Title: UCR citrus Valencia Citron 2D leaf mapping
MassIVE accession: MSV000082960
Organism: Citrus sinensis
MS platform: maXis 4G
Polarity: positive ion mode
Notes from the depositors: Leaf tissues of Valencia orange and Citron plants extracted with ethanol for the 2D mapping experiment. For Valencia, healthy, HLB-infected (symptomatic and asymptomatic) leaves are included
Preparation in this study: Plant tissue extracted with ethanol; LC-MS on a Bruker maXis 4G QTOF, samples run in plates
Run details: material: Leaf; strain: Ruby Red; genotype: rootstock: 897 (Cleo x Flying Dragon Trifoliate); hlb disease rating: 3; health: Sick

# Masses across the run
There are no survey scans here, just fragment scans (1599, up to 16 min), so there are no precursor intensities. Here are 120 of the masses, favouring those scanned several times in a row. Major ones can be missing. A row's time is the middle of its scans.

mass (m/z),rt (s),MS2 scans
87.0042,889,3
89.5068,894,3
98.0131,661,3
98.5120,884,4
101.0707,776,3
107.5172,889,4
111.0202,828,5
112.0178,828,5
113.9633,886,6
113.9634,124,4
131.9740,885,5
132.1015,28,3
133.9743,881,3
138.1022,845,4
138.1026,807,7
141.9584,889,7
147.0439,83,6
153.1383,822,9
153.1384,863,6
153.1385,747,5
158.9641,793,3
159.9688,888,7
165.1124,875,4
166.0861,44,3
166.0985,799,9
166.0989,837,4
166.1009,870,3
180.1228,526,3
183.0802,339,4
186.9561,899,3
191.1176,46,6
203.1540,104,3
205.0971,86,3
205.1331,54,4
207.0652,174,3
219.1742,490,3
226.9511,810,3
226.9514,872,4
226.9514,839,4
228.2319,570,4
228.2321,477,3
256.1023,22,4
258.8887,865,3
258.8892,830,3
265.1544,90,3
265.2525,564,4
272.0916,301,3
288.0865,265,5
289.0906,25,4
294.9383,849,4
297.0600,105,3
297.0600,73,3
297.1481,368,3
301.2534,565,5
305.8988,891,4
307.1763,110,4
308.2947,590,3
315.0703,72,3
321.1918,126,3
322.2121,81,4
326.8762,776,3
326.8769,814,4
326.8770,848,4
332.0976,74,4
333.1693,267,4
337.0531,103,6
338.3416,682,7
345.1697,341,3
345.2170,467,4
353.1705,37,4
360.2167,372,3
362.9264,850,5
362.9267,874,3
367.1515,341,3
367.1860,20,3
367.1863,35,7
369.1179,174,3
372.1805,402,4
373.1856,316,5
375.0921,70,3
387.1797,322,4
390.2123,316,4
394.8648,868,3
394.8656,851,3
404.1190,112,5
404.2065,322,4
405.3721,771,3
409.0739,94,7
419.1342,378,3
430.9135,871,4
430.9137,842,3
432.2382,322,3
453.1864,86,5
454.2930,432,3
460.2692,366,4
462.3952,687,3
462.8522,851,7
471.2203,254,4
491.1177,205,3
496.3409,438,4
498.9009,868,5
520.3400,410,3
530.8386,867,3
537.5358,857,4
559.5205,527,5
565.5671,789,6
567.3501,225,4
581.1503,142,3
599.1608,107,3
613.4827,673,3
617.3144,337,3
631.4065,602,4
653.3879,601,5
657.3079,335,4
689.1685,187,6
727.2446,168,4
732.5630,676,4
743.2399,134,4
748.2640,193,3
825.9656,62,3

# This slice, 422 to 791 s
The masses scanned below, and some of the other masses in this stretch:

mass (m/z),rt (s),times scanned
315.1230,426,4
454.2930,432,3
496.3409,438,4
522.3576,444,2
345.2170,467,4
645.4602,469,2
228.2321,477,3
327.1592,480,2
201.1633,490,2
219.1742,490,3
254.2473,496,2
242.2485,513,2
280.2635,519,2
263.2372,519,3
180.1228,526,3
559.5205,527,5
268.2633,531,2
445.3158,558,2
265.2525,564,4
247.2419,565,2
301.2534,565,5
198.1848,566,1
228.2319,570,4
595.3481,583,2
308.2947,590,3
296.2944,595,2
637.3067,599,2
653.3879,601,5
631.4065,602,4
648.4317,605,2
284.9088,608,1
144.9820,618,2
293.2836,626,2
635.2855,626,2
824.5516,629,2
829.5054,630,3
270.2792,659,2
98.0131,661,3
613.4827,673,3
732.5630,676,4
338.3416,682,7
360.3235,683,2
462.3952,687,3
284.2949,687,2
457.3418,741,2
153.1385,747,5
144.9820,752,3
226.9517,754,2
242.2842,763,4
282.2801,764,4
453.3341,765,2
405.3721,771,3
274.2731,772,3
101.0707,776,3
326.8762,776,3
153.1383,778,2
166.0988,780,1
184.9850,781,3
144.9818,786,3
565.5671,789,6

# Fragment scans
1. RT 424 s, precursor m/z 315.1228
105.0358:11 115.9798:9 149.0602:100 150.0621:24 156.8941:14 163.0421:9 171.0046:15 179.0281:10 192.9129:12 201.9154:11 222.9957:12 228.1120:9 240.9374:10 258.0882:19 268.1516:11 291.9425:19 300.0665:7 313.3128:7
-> [M+H]+ of C18H18O5; best candidate, uncertain: Diethylene glycol dibenzoate, O=C(OCCOCCOC(=O)c1ccccc1)c1ccccc1.

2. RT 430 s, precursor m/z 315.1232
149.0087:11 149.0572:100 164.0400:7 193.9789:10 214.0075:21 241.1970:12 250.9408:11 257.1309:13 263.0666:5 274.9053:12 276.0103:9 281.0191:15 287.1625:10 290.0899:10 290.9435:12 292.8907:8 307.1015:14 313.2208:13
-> Tentative composition C18H19O5+. A better scan would help confirm this. Some main peaks are unassigned, so the spectrum may be mixed.

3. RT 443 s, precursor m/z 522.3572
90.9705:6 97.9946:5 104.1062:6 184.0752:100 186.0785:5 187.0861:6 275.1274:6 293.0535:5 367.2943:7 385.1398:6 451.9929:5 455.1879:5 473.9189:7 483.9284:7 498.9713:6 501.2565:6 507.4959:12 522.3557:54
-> Tentative composition C26H53NO7P+. Likely class: Glycerophospholipids.

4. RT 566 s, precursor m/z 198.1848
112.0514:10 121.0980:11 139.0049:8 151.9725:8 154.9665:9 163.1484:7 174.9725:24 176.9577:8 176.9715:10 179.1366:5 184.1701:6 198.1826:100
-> Neutral losses: H2O + NH3 to 163.1484. No formula scored well. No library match.

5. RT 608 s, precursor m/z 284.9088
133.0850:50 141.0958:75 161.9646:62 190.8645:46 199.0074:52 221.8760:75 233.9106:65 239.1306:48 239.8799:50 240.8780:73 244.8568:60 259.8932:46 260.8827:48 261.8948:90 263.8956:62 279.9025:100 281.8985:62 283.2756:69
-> Reads as inorganic or metal-containing ion.

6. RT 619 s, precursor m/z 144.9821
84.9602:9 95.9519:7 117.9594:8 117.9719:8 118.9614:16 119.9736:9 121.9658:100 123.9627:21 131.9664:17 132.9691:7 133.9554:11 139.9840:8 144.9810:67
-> Reads as inorganic or metal-containing ion.

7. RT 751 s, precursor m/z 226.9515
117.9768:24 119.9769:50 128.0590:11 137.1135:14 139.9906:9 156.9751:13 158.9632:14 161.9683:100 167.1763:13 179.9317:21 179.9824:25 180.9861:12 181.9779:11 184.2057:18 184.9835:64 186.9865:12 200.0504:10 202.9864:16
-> Reads as salt cluster ion.

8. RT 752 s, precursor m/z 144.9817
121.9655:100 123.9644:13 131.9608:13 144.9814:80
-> Reads as inorganic or metal-containing ion.

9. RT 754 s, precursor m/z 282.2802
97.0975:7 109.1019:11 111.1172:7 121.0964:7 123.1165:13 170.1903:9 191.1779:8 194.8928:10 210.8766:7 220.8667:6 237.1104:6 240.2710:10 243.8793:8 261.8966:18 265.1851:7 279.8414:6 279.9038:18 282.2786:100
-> Tentative composition C18H36NO+. A better scan would help confirm this.

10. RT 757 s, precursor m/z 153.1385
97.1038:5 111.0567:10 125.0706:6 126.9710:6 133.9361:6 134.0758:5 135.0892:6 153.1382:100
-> Tentative composition C9H17N2+.

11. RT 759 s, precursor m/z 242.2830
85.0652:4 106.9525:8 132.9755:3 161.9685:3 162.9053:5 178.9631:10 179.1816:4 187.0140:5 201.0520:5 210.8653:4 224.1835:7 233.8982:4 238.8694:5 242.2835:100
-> Tentative composition C16H36N+. A better scan would help confirm this.

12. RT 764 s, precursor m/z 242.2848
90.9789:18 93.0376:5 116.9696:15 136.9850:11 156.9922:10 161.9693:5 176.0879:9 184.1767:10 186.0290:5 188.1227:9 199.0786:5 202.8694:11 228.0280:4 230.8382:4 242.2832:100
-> Tentative composition C16H36N+. A better scan would help confirm this.

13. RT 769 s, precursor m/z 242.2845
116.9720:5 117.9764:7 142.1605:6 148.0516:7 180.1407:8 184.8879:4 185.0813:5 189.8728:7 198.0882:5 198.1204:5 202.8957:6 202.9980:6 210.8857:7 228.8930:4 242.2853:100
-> Tentative composition C16H36N+.

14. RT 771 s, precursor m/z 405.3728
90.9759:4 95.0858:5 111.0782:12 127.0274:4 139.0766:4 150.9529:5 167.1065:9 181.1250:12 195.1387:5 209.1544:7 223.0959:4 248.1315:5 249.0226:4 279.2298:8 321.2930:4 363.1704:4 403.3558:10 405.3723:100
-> Tentative composition C27H49O2+.

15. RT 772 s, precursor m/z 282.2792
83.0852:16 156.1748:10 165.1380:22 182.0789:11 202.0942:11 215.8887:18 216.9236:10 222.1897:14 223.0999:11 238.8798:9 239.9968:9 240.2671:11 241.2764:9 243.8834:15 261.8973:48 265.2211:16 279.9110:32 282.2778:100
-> Tentative composition C18H36NO+. Some main peaks are unassigned, so the spectrum may be mixed.

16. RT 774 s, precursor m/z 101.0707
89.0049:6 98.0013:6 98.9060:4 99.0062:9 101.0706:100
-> Tentative composition C4H9N2O+.

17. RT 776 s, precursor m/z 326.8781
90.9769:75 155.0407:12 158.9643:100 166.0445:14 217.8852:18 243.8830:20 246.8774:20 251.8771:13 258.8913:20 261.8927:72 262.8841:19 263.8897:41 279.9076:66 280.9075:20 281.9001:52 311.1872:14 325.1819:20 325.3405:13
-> Reads as inorganic or metal-containing ion.

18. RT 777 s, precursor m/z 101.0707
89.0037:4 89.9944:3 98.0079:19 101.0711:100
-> Tentative composition C4H9N2O+. A better scan would help confirm this.

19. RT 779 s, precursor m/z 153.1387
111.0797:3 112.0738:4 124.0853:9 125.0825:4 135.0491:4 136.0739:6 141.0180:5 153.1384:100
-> Tentative composition C9H17N2+. A better scan would help confirm this.

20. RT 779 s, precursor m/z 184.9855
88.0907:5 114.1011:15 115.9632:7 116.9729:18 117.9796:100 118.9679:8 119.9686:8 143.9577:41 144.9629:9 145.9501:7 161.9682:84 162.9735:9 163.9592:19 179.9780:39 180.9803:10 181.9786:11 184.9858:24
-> Reads as inorganic or metal-containing ion.

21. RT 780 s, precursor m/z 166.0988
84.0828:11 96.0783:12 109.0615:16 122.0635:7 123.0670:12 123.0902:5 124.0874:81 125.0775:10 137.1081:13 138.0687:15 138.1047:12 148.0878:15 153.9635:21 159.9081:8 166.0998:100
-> Neutral losses: H2O to 148.0878, CO to 138.1047, C2H2O to 124.0874. No formula scored well. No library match.

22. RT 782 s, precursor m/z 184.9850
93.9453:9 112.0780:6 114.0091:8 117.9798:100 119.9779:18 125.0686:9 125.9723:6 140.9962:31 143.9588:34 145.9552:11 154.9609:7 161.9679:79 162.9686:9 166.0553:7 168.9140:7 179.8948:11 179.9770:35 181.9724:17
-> Reads as inorganic or metal-containing ion.

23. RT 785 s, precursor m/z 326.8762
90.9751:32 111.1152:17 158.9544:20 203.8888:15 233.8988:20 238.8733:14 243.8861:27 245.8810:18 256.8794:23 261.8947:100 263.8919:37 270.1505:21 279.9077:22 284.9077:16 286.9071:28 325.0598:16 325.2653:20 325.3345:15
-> Reads as inorganic or metal-containing ion.

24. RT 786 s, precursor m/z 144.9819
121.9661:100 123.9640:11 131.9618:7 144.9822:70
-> Reads as inorganic or metal-containing ion.

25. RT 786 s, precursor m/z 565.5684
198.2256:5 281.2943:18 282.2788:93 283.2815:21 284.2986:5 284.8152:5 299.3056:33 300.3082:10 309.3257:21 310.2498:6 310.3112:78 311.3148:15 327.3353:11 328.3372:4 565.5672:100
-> Likely N-[2-(hexadecanoylamino)ethyl]octadecanamide, CCCCCCCCCCCCCCCCCC(=O)NCCNC(=O)CCCCCCCCCCCCCCC or a close isomer (C36H72N2O2, [M+H]+).

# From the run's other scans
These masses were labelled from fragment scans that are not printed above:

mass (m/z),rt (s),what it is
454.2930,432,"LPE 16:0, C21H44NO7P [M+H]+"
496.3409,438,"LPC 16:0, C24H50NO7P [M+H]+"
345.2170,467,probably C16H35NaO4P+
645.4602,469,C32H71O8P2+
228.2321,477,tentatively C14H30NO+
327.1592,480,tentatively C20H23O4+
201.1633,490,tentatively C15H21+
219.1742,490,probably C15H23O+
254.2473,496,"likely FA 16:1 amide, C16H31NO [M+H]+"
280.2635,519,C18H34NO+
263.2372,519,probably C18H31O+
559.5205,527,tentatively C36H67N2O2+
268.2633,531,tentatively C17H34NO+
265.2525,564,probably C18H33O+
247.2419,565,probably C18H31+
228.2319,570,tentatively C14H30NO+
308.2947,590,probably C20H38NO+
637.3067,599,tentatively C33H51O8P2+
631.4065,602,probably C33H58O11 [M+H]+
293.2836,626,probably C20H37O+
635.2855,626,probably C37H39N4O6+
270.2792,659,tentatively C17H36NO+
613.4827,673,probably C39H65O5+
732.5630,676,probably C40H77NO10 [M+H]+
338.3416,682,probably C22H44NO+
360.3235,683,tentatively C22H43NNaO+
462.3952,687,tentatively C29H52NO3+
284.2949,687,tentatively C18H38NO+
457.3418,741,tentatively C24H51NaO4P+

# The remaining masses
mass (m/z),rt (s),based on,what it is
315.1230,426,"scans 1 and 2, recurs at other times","tentatively Diethylene glycol dibenzoate, C18H18O5 [M+H]+, usually a lab contaminant (perhaps background, or a peak's tail)"
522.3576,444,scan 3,tentatively C26H53NO7P+
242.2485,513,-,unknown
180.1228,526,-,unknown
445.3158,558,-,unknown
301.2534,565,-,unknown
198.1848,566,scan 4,unknown
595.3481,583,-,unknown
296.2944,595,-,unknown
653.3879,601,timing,probably [M+Na]+ of the molecule that gives 631.4065 (C33H58O11)
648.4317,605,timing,probably [M+NH4]+ of the molecule that gives 631.4065 (C33H58O11)
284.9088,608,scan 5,probably an inorganic or metal-containing ion
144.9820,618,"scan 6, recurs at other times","probably an inorganic or metal-containing ion (perhaps background, or a peak's tail)"
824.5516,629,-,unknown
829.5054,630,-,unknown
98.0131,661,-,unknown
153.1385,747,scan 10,tentatively C9H17N2+
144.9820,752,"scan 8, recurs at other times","probably an inorganic or metal-containing ion (perhaps background, or a peak's tail)"
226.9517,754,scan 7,probably a salt cluster ion
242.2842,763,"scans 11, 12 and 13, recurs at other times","tentatively C16H36N+ (perhaps background, or a peak's tail)"
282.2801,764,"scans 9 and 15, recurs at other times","tentatively C18H36NO+ (perhaps background, or a peak's tail)"
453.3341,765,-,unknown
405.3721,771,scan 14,tentatively C27H49O2+
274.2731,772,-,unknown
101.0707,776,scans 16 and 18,tentatively C4H9N2O+
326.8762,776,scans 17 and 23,probably an inorganic or metal-containing ion
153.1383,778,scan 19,tentatively C9H17N2+
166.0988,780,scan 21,unknown
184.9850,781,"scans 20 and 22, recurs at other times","probably an inorganic or metal-containing ion (perhaps background, or a peak's tail)"
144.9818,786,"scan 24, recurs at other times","probably an inorganic or metal-containing ion (perhaps background, or a peak's tail)"
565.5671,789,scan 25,"likely N-[2-(hexadecanoylamino)ethyl]octadecanamide or an isomer, C36H72N2O2 [M+H]+, usually a lab contaminant"

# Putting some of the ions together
- At 602 s, 3 masses probably come from one molecule, C33H58O11: 631.4065 [M+H]+, 653.3879 [M+Na]+ and 648.4317 [M+NH4]+.